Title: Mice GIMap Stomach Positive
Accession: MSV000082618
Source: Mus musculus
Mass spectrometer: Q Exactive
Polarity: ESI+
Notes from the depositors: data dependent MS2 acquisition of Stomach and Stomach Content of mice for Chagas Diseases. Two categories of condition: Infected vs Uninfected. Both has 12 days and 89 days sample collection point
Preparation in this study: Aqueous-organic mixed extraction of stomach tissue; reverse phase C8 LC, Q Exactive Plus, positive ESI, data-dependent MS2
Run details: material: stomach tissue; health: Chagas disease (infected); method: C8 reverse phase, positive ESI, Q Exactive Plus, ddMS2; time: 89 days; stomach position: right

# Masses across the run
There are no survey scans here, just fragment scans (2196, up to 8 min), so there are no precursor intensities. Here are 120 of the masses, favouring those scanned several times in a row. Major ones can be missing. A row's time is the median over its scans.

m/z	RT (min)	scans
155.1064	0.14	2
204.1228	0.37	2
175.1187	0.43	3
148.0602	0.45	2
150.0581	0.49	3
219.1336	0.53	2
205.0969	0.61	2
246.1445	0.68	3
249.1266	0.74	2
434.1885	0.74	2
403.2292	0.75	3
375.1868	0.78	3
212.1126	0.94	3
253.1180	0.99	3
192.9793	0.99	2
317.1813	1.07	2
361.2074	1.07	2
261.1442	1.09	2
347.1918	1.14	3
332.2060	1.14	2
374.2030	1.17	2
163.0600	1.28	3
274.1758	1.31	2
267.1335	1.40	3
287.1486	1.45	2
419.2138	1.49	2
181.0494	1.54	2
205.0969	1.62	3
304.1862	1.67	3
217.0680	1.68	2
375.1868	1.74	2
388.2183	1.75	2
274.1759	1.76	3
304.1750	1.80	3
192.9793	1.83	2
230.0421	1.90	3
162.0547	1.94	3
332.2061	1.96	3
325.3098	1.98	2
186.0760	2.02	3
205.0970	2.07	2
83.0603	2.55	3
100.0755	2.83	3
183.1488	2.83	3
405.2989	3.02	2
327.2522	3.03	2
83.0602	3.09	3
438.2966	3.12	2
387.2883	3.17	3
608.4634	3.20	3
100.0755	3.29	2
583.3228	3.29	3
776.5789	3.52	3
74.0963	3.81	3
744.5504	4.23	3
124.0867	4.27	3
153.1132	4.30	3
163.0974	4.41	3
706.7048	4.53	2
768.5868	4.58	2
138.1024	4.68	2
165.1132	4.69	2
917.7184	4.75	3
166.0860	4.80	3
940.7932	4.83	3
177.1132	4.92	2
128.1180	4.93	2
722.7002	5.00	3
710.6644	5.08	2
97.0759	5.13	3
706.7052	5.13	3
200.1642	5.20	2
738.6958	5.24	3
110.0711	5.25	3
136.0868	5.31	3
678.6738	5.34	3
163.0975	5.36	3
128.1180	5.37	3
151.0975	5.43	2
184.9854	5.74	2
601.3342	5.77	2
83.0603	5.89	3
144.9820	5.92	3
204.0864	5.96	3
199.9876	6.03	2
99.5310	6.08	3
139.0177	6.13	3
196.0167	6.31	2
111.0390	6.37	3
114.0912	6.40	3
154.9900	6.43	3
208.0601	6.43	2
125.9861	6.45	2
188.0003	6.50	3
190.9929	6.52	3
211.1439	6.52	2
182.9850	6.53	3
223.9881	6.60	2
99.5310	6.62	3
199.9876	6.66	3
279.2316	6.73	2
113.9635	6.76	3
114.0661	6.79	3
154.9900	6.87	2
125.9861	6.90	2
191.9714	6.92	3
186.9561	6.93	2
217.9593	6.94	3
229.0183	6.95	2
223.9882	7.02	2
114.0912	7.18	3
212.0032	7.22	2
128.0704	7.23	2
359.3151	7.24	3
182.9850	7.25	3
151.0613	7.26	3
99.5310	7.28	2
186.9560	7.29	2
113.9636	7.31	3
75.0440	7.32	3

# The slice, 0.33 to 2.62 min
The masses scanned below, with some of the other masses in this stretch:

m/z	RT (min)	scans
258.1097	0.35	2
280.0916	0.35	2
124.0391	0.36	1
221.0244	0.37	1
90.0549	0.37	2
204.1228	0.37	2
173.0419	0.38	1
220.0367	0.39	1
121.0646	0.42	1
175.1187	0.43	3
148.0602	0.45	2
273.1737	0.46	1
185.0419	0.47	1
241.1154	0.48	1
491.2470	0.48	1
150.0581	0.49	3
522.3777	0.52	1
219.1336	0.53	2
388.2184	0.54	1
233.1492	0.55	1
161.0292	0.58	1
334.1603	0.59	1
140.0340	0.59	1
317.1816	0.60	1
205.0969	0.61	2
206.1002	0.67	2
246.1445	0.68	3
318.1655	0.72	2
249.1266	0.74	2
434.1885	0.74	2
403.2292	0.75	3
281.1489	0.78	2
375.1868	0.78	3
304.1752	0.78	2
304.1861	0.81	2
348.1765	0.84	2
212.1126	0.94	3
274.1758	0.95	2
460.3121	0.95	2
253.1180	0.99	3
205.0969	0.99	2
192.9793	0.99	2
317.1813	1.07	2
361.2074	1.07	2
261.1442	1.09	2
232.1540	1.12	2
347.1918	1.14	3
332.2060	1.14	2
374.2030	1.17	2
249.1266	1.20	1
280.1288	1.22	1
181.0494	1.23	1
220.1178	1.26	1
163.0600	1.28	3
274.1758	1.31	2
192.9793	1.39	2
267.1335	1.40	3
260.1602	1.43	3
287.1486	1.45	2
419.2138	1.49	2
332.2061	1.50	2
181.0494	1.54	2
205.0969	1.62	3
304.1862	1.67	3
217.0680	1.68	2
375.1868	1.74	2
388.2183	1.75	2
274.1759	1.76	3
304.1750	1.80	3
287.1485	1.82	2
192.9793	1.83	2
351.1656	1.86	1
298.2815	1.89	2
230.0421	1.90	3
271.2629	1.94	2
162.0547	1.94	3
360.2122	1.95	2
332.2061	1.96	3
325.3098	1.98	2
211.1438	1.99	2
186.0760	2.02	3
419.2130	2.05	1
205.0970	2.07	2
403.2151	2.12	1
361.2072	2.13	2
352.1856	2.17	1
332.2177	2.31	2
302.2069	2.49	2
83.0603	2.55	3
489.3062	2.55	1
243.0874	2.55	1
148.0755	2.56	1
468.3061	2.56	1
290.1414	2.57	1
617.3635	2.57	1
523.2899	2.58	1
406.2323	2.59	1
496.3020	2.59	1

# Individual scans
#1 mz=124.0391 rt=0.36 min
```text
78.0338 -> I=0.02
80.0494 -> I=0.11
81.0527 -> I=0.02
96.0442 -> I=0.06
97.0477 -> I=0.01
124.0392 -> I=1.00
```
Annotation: Tentatively nicotinic acid, O=C(O)c1cccnc1 (C6H5NO2, [M+H]+). Likely class: Pyridines and derivatives.
Assigned peaks:
78.0338 C5H4N+ (CH2O2 lost)
80.0494 C5H6N+ (CO2 lost)
96.0442 C5H6NO+ (CO lost)
124.0392 precursor
Structure candidates for C6H5NO2 [M+H]+, most likely first:
0.68 nicotinic acid, O=C(O)c1cccnc1
0.06 Isonicotinic acid, O=C(O)c1ccncc1
0.03 Picolinic acid, O=C(O)c1ccccn1
0.23 not listed

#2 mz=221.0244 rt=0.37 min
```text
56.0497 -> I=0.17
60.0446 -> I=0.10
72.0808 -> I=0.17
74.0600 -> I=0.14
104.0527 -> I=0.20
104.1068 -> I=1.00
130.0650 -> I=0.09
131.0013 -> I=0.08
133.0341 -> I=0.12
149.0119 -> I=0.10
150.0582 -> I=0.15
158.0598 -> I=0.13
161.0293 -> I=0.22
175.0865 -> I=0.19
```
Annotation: By mass alone: 74.0600 C3H8NO+, 60.0446 C2H6NO+, 56.0497 C3H6N+.

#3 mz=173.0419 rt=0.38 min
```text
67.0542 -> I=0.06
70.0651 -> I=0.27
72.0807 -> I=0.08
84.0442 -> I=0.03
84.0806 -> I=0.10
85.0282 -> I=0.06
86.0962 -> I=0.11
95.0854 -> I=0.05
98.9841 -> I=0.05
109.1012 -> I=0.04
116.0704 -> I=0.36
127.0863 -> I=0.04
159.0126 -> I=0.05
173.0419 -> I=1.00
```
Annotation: Unknown.

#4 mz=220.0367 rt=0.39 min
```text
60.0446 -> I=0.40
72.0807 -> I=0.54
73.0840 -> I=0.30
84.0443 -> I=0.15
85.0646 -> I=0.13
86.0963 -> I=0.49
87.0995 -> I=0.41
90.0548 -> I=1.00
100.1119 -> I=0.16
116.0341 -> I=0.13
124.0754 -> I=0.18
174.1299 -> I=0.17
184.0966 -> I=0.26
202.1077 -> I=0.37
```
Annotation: Likely formula C9H11NO3 ([M+K]+, ion C9H11KNO3+).

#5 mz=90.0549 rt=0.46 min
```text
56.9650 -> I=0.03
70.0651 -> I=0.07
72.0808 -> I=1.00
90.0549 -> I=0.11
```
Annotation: Composition C3H8NO2+; not identified further. Some main peaks are unassigned, so the spectrum may be mixed.

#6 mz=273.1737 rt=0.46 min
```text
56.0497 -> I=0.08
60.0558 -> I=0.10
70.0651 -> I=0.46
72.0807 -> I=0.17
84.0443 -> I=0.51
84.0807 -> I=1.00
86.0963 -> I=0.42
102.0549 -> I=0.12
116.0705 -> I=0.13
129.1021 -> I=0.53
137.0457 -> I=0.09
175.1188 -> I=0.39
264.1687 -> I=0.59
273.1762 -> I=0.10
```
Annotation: By mass alone: 129.1021 C6H13N2O+, 86.0963 C5H12N+, 84.0807 C5H10N+, 84.0443 C4H6NO+, 72.0807 C4H10N+, 70.0651 C4H8N+, 56.0497 C3H6N+.

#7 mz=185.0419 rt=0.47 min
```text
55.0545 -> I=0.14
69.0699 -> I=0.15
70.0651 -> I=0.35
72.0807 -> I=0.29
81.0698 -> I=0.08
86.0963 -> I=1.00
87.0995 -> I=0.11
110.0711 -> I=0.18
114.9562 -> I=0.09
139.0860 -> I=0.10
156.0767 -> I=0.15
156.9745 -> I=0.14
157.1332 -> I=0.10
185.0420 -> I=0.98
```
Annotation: By mass alone: 55.0545 C4H7+.

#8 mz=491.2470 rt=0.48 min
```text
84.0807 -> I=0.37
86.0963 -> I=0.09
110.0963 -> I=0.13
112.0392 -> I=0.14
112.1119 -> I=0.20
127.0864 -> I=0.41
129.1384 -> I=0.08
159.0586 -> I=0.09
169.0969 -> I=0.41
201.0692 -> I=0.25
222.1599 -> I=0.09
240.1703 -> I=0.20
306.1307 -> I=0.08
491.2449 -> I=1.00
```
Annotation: By mass alone: 169.0969 C8H13N2O2+, 129.1384 C7H17N2+, 127.0864 C6H11N2O+, 112.1119 C7H14N+, 112.0392 C5H6NO2+, 110.0963 C7H12N+, 86.0963 C5H12N+, 84.0807 C5H10N+. Candidate ion formulas, none certain: C28H35N4O2S+, score 0.13.

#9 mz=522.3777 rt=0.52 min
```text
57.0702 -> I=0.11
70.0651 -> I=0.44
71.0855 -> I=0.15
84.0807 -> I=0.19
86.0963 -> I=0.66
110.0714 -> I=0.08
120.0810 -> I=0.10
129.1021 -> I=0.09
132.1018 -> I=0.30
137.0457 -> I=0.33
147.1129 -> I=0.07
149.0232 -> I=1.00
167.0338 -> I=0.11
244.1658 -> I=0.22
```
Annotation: By mass alone: 147.1129 C6H15N2O2+, 137.0457 C5H5N4O+, 132.1018 C6H14NO2+, 129.1021 C6H13N2O+, 120.0810 C8H10N+, 110.0714 C5H8N3+, 86.0963 C5H12N+, 84.0807 C5H10N+, 71.0855 C5H11+, 70.0651 C4H8N+, 57.0702 C4H9+.

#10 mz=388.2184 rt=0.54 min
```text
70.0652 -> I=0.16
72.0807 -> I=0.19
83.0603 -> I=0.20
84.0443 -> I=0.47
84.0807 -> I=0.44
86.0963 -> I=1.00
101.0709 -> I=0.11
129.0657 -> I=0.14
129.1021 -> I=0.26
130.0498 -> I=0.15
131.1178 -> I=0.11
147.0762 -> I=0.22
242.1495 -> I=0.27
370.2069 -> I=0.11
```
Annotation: [M+H]+ of C16H29N5O6; a weak lead is Leu-Gln-Gln, CC(C)CC(N)C(=O)NC(CCC(N)=O)C(=O)NC(CCC(N)=O)C(=O)O or something close to it. Likely class: Polypeptides.
Assigned peaks:
70.0652 C4H8N+
72.0807 C4H10N+
83.0603 C4H7N2+
84.0443 C4H6NO+
84.0807 C5H10N+
86.0963 C5H12N+
101.0709 C4H9N2O+
129.0657 C5H9N2O2+
129.1021 C6H13N2O+
130.0498 C5H8NO3+
131.1178 C6H15N2O+
147.0762 C5H11N2O3+
242.1495 C11H20N3O3+
370.2069 C16H28N5O5+ (H2O lost)
Structure candidates for C16H29N5O6 [M+H]+, most likely first:
0.18 Leu-Gln-Gln, CC(C)CC(N)C(=O)NC(CCC(N)=O)C(=O)NC(CCC(N)=O)C(=O)O
0.82 not listed

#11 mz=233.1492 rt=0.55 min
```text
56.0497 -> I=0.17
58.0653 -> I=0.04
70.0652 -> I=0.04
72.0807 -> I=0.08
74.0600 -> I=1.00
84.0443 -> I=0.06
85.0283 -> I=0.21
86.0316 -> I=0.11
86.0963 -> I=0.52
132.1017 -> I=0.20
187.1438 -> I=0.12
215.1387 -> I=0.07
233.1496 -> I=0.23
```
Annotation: Likely formula C10H20N2O4 ([M+H]+, ion C10H21N2O4+).
Assigned peaks:
56.0497 C3H6N+
72.0807 C4H10N+
74.0600 C3H8NO+
84.0443 C4H6NO+
85.0283 C4H5O2+
86.0963 C5H12N+
132.1017 C6H14NO2+
187.1438 C9H19N2O2+ (CH2O2 lost)
215.1387 C10H19N2O3+ (H2O lost)
233.1496 precursor

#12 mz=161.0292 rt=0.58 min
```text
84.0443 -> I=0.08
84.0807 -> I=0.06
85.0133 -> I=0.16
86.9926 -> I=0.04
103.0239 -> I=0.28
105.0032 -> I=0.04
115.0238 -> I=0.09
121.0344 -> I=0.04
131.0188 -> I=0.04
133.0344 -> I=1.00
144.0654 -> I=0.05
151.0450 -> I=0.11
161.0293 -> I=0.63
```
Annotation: Reads as magnesium adduct ion (MgC4H9O5+).

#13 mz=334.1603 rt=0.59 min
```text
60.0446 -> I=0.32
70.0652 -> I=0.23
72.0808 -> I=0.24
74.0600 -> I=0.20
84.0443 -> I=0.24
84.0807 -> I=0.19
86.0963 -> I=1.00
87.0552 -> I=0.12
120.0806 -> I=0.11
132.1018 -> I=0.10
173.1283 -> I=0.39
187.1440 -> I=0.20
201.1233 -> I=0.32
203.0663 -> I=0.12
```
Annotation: Likely formula C13H23N3O7 ([M+H]+, ion C13H24N3O7+).
Assigned peaks:
60.0446 C2H6NO+
70.0652 C4H8N+
72.0808 C4H10N+
74.0600 C3H8NO+
84.0443 C4H6NO+
84.0807 C5H10N+
86.0963 C5H12N+
87.0552 C3H7N2O+
120.0806 C8H10N+
132.1018 C6H14NO2+
173.1283 C8H17N2O2+
187.1440 C9H19N2O2+
201.1233 C9H17N2O3+
203.0663 C7H11N2O5+
Structure candidates for C13H23N3O7 [M+H]+, most likely first:
0.11 Ser-Leu-Asp, CC(C)CC(NC(=O)C(N)CO)C(=O)NC(CC(=O)O)C(=O)O
0.03 Ser-Ile-Asp, CCC(C)C(NC(=O)C(N)CO)C(=O)NC(CC(=O)O)C(=O)O
0.86 not listed

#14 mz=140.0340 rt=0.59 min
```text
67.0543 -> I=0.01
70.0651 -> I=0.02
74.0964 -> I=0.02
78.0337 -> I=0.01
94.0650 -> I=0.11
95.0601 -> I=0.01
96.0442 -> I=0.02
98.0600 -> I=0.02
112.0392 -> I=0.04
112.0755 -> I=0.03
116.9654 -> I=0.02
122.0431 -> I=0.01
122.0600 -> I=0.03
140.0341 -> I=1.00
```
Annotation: Likely formula C6H5NO3 ([M+H]+, ion C6H6NO3+).

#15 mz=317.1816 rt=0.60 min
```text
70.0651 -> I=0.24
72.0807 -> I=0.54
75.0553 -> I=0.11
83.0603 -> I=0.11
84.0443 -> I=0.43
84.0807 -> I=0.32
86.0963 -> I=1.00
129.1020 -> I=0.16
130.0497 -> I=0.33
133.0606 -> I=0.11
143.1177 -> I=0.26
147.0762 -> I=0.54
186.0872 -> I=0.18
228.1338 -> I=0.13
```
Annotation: Likely formula C13H24N4O5 ([M+H]+, ion C13H25N4O5+). This scan alone may not settle the call.
Assigned peaks:
70.0651 C4H8N+
72.0807 C4H10N+
75.0553 C2H7N2O+
83.0603 C4H7N2+
84.0443 C4H6NO+
84.0807 C5H10N+
86.0963 C5H12N+
129.1020 C6H13N2O+
130.0497 C5H8NO3+
133.0606 C4H9N2O3+
143.1177 C7H15N2O+
147.0762 C5H11N2O3+
186.0872 C7H12N3O3+
228.1338 C10H18N3O3+ (C3H7NO2 lost)
Structure candidates for C13H24N4O5 [M+H]+, most likely first:
0.15 Gly-Leu-Gln, CC(C)CC(NC(=O)CN)C(=O)NC(CCC(N)=O)C(=O)O
0.11 Gly-Ile-Gln, CCC(C)C(NC(=O)CN)C(=O)NC(CCC(N)=O)C(=O)O
0.74 not listed

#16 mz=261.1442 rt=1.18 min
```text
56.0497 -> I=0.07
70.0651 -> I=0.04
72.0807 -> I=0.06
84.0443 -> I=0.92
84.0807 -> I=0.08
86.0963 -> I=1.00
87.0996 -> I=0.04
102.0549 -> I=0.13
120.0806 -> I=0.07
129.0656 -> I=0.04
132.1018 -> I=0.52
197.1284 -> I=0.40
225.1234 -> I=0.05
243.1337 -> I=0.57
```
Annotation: Likely formula C11H20N2O5 ([M+H]+, ion C11H21N2O5+).
Assigned peaks:
56.0497 C3H6N+
72.0807 C4H10N+
84.0443 C4H6NO+
84.0807 C5H10N+
86.0963 C5H12N+
102.0549 C4H8NO2+
120.0806 C8H10N+
129.0656 C5H9N2O2+
132.1018 C6H14NO2+
197.1284 C10H17N2O2+ (CH2O2 + H2O lost)
225.1234 C11H17N2O3+ (2 H2O lost)
243.1337 C11H19N2O4+ (H2O lost)
Structure candidates for C11H20N2O5 [M+H]+, most likely first:
0.43 glutamylisoleucine, CCC(C)C(NC(=O)C(N)CCC(=O)O)C(=O)O
0.03 Glu-Leu, CC(C)CC(NC(=O)C(N)CCC(=O)O)C(=O)O
0.03 gamma-Glu-Ile, CCC(C)C(NC(=O)CCC(N)C(=O)O)C(=O)O
0.51 not listed

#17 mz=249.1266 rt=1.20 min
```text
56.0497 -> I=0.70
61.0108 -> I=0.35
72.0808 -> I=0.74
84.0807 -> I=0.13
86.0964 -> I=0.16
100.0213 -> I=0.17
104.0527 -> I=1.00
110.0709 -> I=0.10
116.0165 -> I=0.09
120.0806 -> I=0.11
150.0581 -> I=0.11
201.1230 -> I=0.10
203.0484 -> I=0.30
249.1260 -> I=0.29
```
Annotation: C10H20N2O3S, [M+H]+: met-val or an isomer (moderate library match). CSCCC(N)C(=O)NC(C(=O)O)C(C)C.
Assigned peaks:
56.0497 C3H6N+
61.0108 C2H5S+
72.0808 C4H10N+
84.0807 C5H10N+
86.0964 C5H12N+
104.0527 C4H10NS+
120.0806 C8H10N+
201.1230 C9H17N2O3+ (CH4S lost)
249.1260 precursor

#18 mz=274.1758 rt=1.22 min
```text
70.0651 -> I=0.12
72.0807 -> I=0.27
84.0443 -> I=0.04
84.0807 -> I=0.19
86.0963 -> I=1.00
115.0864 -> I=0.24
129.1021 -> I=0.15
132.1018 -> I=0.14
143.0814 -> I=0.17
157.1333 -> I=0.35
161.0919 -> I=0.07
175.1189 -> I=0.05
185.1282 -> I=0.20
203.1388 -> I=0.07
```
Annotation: Likely formula C12H23N3O4 ([M+H]+, ion C12H24N3O4+). Likely class: Polypeptides.
Assigned peaks:
70.0651 C4H8N+
72.0807 C4H10N+
84.0443 C4H6NO+
84.0807 C5H10N+
86.0963 C5H12N+
115.0864 C5H11N2O+
129.1021 C6H13N2O+
132.1018 C6H14NO2+
143.0814 C6H11N2O2+
157.1333 C8H17N2O+
161.0919 C6H13N2O3+
185.1282 C9H17N2O2+ (C3H7NO2 lost)
203.1388 C9H19N2O3+ (C3H5NO lost)
Structure candidates for C12H23N3O4 [M+H]+, most likely first:
0.15 Ile-Ala-Ala, CCC(C)C(N)C(=O)NC(C)C(=O)NC(C)C(=O)O
0.11 Leu-Ala-Ala, CC(C)CC(N)C(=O)NC(C)C(=O)NC(C)C(=O)O
0.74 not listed

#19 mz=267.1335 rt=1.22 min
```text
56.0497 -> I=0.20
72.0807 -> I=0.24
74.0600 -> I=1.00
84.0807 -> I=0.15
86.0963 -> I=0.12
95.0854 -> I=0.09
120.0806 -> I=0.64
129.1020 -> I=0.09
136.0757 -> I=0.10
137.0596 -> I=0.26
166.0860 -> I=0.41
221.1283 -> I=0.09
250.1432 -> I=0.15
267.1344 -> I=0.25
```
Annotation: Tentative: H-Thr-Phe-OH (C13H18N2O4, [M+H]+), CC(O)C(N)C(=O)NC(Cc1ccccc1)C(=O)O, or a close isomer.
Assigned peaks:
56.0497 C3H6N+
72.0807 C4H10N+
74.0600 C3H8NO+
84.0807 C5H10N+
86.0963 C5H12N+
120.0806 C8H10N+
129.1020 C6H13N2O+
136.0757 C8H10NO+
137.0596 C8H9O2+
166.0860 C9H12NO2+
221.1283 C12H17N2O2+ (CH2O2 lost)
267.1344 precursor

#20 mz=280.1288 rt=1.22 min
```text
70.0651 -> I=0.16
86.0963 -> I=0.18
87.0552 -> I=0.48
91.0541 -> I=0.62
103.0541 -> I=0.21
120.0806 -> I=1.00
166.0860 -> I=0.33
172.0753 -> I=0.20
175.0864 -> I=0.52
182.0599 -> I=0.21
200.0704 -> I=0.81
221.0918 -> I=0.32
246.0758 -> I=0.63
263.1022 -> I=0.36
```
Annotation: [M+H]+ of asparaginyl-phenylalanine (C13H17N3O4); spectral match. NC(=O)CC(N)C(=O)NC(Cc1ccccc1)C(=O)O.
Assigned peaks:
70.0651 C4H8N+
86.0963 C5H12N+
87.0552 C3H7N2O+
91.0541 C7H7+ benzyl/tropylium
103.0541 C8H7+
120.0806 C8H10N+ phenylalanine immonium
166.0860 C9H12NO2+
172.0753 C11H10NO+
175.0864 C10H11N2O+
182.0599 C12H8NO+
200.0704 C12H10NO2+
221.0918 C11H13N2O3+ (C2H5NO lost)
263.1022 C13H15N2O4+ (NH3 lost)

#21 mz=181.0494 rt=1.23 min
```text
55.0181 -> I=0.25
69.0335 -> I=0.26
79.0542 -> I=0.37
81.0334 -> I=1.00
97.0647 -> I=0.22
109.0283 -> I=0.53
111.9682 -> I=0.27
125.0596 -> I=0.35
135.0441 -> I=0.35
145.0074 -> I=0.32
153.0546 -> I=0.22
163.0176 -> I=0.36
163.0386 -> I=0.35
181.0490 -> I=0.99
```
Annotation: Precursor ion composition C9H9O4+; no structure assigned.
Assigned peaks:
55.0181 C3H3O+
69.0335 C4H5O+
79.0542 C6H7+
81.0334 C5H5O+
97.0647 C6H9O+ (C3O3 lost)
109.0283 C6H5O2+ (C3H4O2 lost)
125.0596 C7H9O2+ (C2O2 lost)
135.0441 C8H7O2+ (CH2O2 lost)
153.0546 C8H9O3+ (CO lost)
163.0386 C9H7O3+ (H2O lost)
181.0490 precursor

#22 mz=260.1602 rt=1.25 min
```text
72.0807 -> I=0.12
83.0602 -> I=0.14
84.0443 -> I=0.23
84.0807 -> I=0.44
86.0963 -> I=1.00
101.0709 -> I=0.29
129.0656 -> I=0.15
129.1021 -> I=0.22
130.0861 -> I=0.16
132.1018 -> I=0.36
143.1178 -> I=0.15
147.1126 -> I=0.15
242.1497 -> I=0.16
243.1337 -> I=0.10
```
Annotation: Likely formula C11H21N3O4 ([M+H]+, ion C11H22N3O4+).
Assigned peaks:
72.0807 C4H10N+
83.0602 C4H7N2+
84.0443 C4H6NO+
84.0807 C5H10N+
86.0963 C5H12N+
101.0709 C4H9N2O+
129.0656 C5H9N2O2+
129.1021 C6H13N2O+
130.0861 C6H12NO2+
132.1018 C6H14NO2+
143.1178 C7H15N2O+
147.1126 C6H15N2O2+
242.1497 C11H20N3O3+ (H2O lost)
243.1337 C11H19N2O4+ (NH3 lost)
Structure candidates for C11H21N3O4 [M+H]+, most likely first:
0.13 Gln-Ile, CCC(C)C(NC(=O)C(N)CCC(N)=O)C(=O)O
0.04 Gln-Leu, CC(C)CC(NC(=O)C(N)CCC(N)=O)C(=O)O
0.83 not listed

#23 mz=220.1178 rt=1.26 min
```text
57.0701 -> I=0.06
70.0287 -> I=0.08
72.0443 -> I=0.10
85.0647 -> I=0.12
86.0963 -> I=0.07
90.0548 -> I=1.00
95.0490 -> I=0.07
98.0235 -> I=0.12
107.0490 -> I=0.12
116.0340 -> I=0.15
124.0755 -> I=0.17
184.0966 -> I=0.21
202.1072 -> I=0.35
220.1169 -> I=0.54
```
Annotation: Neutral formula C9H17NO5 ([M+H]+); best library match pantothenic acid, SMILES CC(C)(CO)C(O)C(=O)NCCC(=O)O.
Assigned peaks:
57.0701 C4H9+
70.0287 C3H4NO+
72.0443 C3H6NO+
85.0647 C5H9O+
86.0963 C5H12N+
90.0548 C3H8NO2+
95.0490 C6H7O+
98.0235 C4H4NO2+
116.0340 C4H6NO3+
124.0755 C7H10NO+
184.0966 C9H14NO3+ (2 H2O lost)
202.1072 C9H16NO4+ (H2O lost)
220.1169 precursor

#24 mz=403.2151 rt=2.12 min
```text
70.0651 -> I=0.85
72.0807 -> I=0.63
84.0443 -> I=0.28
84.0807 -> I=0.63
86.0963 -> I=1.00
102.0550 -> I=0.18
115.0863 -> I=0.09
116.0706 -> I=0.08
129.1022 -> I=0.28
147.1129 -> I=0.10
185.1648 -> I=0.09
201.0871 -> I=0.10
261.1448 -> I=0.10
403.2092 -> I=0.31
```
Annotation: By mass alone: 147.1129 C6H15N2O2+, 129.1022 C6H13N2O+, 116.0706 C5H10NO2+, 115.0863 C5H11N2O+, 102.0550 C4H8NO2+, 86.0963 C5H12N+, 84.0807 C5H10N+, 84.0443 C4H6NO+, 72.0807 C4H10N+, 70.0651 C4H8N+.

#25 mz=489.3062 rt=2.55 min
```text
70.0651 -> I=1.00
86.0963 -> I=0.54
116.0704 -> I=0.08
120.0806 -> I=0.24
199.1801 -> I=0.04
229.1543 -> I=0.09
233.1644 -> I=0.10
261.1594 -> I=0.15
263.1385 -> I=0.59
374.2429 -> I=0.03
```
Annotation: Likely formula C26H40N4O5 ([M+H]+, ion C26H41N4O5+).
Assigned peaks:
70.0651 C4H8N+
86.0963 C5H12N+
116.0704 C5H10NO2+
120.0806 C8H10N+
229.1543 C11H21N2O3+
233.1644 C14H21N2O+
261.1594 C15H21N2O2+
263.1385 C14H19N2O3+

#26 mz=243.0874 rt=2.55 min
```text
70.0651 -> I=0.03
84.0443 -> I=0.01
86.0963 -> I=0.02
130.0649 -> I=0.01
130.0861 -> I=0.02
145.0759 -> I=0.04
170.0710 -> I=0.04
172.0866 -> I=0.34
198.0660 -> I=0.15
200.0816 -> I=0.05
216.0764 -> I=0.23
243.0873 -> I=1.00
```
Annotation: Putatively lumichrome (C12H10N4O2, [M+H]+): Cc1cc2nc3c(O)nc(O)nc3nc2cc1C.
Assigned peaks:
130.0649 C9H8N+
145.0759 C9H9N2+ (C3H2N2O2 lost)
170.0710 C10H8N3+ (C2H3NO2 lost)
172.0866 C10H10N3+ (C2HNO2 lost)
198.0660 C11H8N3O+ (CH3NO lost)
200.0816 C11H10N3O+ (HNCO lost)
216.0764 C11H10N3O2+ (HCN lost)
243.0873 precursor

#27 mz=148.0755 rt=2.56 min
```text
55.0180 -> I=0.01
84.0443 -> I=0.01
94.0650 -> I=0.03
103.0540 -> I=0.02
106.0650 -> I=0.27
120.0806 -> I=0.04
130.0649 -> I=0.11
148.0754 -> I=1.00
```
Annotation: Likely formula C9H9NO ([M+H]+, ion C9H10NO+).
Assigned peaks:
84.0443 C4H6NO+ (C5H4 lost)
94.0650 C6H8N+ (C3H2O lost)
103.0540 C8H7+ (CH3NO lost)
106.0650 C7H8N+ (C2H2O lost)
120.0806 C8H10N+ (CO lost)
130.0649 C9H8N+ (H2O lost)
148.0754 precursor
Structure candidates for C9H9NO [M+H]+, most likely first:
0.49 O=C1CCc2ccccc2N1
0.51 not listed

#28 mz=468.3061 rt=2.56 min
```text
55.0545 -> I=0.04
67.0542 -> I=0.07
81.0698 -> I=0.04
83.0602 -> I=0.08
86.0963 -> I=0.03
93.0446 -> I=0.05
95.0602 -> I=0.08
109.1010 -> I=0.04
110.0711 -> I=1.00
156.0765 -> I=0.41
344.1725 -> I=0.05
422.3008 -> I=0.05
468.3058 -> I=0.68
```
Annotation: Best ion formula, uncertain: C24H42N3O6+.
Assigned peaks:
67.0542 C5H7+
81.0698 C6H9+
83.0602 C4H7N2+
93.0446 C5H5N2+
95.0602 C5H7N2+
110.0711 C5H8N3+
156.0765 C6H10N3O2+
422.3008 C23H40N3O4+ (CH2O2 lost)
468.3058 precursor

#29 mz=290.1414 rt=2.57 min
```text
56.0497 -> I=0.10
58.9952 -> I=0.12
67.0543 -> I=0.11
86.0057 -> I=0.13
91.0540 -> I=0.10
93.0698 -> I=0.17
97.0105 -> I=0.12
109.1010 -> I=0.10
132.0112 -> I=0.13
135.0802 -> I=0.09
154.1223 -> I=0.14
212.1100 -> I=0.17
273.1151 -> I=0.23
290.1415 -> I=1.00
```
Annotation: Likely formula C13H23NO4S ([M+H]+, ion C13H24NO4S+). Likely class: Carboxylic acids and derivatives.
Assigned peaks:
56.0497 C3H6N+
58.9952 C2H3S+
67.0543 C5H7+
86.0057 C3H4NS+
91.0540 C7H7+
93.0698 C7H9+
97.0105 C5H5S+
109.1010 C8H13+
132.0112 C4H6NO2S+
135.0802 C9H11O+
154.1223 C9H16NO+
212.1100 C11H18NOS+ (C2H6O3 lost)
273.1151 C13H21O4S+ (NH3 lost)
290.1415 precursor
Structure candidates for C13H23NO4S [M+H]+, most likely first:
0.19 COC(=O)CCCCCCCC1NC(C(=O)O)CS1 (in silico)
0.81 not listed

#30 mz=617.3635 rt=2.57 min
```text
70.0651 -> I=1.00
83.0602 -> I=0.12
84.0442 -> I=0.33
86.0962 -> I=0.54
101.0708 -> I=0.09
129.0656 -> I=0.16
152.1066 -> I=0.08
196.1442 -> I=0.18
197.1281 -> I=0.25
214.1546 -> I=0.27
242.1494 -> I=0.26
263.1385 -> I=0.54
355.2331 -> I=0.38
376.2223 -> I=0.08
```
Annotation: Likely formula C31H48N6O7 ([M+H]+, ion C31H49N6O7+).
Assigned peaks:
70.0651 C4H8N+
83.0602 C4H7N2+
84.0442 C4H6NO+
86.0962 C5H12N+
101.0708 C4H9N2O+
129.0656 C5H9N2O2+
152.1066 C9H14NO+
196.1442 C10H18N3O+
197.1281 C10H17N2O2+
214.1546 C10H20N3O2+
242.1494 C11H20N3O3+
263.1385 C14H19N2O3+
355.2331 C17H31N4O4+
376.2223 C20H30N3O4+

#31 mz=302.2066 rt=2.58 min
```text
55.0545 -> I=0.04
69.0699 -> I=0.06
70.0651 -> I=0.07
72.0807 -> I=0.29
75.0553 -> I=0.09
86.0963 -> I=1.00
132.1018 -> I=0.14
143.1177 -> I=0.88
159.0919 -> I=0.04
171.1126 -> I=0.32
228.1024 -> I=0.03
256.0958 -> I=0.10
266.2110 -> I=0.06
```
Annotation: Likely formula C14H27N3O4 ([M+H]+, ion C14H28N3O4+).
Assigned peaks:
69.0699 C5H9+
70.0651 C4H8N+
72.0807 C4H10N+
75.0553 C2H7N2O+
86.0963 C5H12N+
132.1018 C6H14NO2+
143.1177 C7H15N2O+
159.0919 C10H11N2+
171.1126 C8H15N2O2+
Structure candidates for C14H27N3O4 [M+H]+, most likely first:
0.17 Gly-Ile-Ile, CCC(C)C(NC(=O)C(NC(=O)CN)C(C)CC)C(=O)O
0.05 Gly-Leu-Ile, CCC(C)C(NC(=O)C(CC(C)C)NC(=O)CN)C(=O)O
0.04 Gly-Ile-Leu, CCC(C)C(NC(=O)CN)C(=O)NC(CC(C)C)C(=O)O
0.74 not listed

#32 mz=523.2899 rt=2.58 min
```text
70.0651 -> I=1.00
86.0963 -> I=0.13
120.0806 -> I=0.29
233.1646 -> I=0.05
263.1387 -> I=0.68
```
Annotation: Composition C29H39N4O5+; not identified further.
Assigned peaks:
70.0651 C4H8N+
86.0963 C5H12N+
120.0806 C8H10N+
233.1646 C14H21N2O+
263.1387 C14H19N2O3+

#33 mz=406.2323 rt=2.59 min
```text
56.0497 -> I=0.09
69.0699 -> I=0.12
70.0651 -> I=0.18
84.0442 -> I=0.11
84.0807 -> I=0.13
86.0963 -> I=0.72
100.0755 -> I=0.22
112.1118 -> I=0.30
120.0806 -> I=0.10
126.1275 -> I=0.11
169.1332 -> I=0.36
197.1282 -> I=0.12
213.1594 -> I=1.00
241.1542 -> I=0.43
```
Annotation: Likely formula C21H31N3O5 ([M+H]+, ion C21H32N3O5+).
Assigned peaks:
56.0497 C3H6N+
69.0699 C5H9+
70.0651 C4H8N+
84.0442 C4H6NO+
84.0807 C5H10N+
86.0963 C5H12N+
100.0755 C5H10NO+
112.1118 C7H14N+
120.0806 C8H10N+
126.1275 C8H16N+
169.1332 C9H17N2O+
197.1282 C10H17N2O2+
213.1594 C11H21N2O2+
241.1542 C12H21N2O3+

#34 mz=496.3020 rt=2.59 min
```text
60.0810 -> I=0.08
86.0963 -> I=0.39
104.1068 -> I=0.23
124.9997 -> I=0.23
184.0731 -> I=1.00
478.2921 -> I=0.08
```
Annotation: [M+H]+ of PC 15:0, C23H46NO8P.
Assigned peaks:
60.0810 C3H10N+
86.0963 C5H12N+
104.1068 C5H14NO+
124.9997 C2H6O4P+
184.0731 C5H15NO4P+
478.2921 C23H45NO7P+ (H2O lost)

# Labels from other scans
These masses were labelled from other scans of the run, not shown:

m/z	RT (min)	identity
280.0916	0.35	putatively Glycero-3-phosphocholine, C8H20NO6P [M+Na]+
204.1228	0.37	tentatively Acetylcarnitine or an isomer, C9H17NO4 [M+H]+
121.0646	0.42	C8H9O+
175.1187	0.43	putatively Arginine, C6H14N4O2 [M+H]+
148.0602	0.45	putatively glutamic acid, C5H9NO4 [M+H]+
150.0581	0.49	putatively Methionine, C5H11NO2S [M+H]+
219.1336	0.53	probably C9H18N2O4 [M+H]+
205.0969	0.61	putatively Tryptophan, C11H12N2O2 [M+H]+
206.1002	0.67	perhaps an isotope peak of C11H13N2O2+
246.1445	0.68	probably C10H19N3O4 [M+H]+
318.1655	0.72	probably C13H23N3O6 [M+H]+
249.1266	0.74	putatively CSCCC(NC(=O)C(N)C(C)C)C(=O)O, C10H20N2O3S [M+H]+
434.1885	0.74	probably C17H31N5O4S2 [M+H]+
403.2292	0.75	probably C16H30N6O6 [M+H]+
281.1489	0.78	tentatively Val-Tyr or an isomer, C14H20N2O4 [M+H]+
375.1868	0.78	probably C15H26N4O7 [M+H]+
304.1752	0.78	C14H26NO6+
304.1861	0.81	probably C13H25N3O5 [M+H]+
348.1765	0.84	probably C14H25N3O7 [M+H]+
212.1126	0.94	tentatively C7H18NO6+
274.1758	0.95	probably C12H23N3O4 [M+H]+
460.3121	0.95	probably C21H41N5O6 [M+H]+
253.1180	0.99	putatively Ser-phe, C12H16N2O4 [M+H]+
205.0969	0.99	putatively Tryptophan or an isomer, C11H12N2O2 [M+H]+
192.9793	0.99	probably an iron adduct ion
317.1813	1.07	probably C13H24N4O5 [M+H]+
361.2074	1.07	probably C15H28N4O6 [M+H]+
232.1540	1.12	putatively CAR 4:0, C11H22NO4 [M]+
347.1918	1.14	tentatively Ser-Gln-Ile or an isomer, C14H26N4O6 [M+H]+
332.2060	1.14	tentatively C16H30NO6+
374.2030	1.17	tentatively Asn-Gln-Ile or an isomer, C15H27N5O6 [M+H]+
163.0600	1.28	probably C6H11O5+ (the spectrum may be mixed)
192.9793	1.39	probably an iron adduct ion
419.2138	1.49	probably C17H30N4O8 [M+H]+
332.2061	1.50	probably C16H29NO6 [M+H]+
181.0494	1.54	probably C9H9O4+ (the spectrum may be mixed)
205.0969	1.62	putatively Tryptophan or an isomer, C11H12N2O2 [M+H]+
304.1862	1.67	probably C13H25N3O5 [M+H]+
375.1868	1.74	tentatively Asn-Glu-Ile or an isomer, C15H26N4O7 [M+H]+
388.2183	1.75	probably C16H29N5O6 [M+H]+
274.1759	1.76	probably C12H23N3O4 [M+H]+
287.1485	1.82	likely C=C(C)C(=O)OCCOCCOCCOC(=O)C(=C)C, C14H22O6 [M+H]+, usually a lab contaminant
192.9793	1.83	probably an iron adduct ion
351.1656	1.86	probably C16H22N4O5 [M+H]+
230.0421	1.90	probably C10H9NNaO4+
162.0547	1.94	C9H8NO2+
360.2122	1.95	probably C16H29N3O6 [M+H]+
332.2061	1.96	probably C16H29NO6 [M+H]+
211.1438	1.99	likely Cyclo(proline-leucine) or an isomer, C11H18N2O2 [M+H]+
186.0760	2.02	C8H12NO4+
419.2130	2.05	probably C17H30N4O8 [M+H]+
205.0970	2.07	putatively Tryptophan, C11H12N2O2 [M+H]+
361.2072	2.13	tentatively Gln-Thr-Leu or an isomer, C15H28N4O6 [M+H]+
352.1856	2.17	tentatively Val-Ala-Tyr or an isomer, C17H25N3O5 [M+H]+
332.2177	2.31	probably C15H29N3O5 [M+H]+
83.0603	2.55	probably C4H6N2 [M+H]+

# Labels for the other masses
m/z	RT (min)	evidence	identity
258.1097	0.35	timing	probably [M+H]+ of the molecule that gives 280.0916 (putatively Glycero-3-phosphocholine)
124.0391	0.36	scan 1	tentatively nicotinic acid, C6H5NO2 [M+H]+
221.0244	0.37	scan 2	no label
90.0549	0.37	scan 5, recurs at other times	probably C3H8NO2+ (the spectrum may be mixed) (perhaps background, or a peak's tail)
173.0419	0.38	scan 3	no label
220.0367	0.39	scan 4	probably C9H11NO3 [M+K]+
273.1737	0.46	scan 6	no label
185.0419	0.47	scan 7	no label
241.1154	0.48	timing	probably [M+Na]+ of the molecule that gives 219.1336 (C9H18N2O4)
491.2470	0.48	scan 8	no label
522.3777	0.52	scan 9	no label
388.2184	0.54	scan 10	tentatively Leu-Gln-Gln or an isomer, C16H29N5O6 [M+H]+
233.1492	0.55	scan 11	probably C10H20N2O4 [M+H]+
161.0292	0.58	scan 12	probably a magnesium adduct ion
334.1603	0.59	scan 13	probably C13H23N3O7 [M+H]+
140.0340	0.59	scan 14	probably C6H5NO3 [M+H]+
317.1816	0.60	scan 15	probably C13H24N4O5 [M+H]+
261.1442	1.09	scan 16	probably C11H20N2O5 [M+H]+
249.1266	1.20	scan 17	tentatively met-val or an isomer, C10H20N2O3S [M+H]+
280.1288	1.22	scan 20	putatively asparaginyl-phenylalanine, C13H17N3O4 [M+H]+
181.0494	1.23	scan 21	C9H9O4+
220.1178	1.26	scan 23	putatively pantothenic acid, C9H17NO5 [M+H]+
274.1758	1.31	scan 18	probably C12H23N3O4 [M+H]+
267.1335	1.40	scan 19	tentatively H-Thr-Phe-OH or an isomer, C13H18N2O4 [M+H]+
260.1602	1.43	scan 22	probably C11H21N3O4 [M+H]+
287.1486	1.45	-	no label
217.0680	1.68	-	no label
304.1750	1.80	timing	probably [M+NH4]+ of the molecule that gives 287.1485 (likely C=C(C)C(=O)OCCOCCOCCOC(=O)C(=C)C), usually a lab contaminant
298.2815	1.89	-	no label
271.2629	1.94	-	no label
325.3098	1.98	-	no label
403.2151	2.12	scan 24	no label
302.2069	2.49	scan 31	probably C14H27N3O4 [M+H]+
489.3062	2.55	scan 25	probably C26H40N4O5 [M+H]+
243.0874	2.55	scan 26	putatively lumichrome, C12H10N4O2 [M+H]+
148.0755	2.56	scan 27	probably C9H9NO [M+H]+
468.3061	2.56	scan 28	tentatively C24H42N3O6+
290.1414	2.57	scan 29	probably C13H23NO4S [M+H]+
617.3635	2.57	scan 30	probably C31H48N6O7 [M+H]+
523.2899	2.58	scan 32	C29H39N4O5+
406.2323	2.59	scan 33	probably C21H31N3O5 [M+H]+
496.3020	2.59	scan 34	PC 15:0, C23H46NO8P [M+H]+

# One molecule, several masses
- At 0.35 min, 2 masses probably come from one molecule, putatively Glycero-3-phosphocholine (C8H20NO6P): 280.0916 [M+Na]+ and 258.1097 [M+H]+.
- At 0.53 min, 2 masses probably come from one molecule, C9H18N2O4: 219.1336 [M+H]+ and 241.1154 [M+Na]+.
- At 1.82 min, 2 masses probably come from one molecule, likely C=C(C)C(=O)OCCOCCOCCOC(=O)C(=C)C (C14H22O6), usually a lab contaminant: 287.1485 [M+H]+ and 304.1750 [M+NH4]+.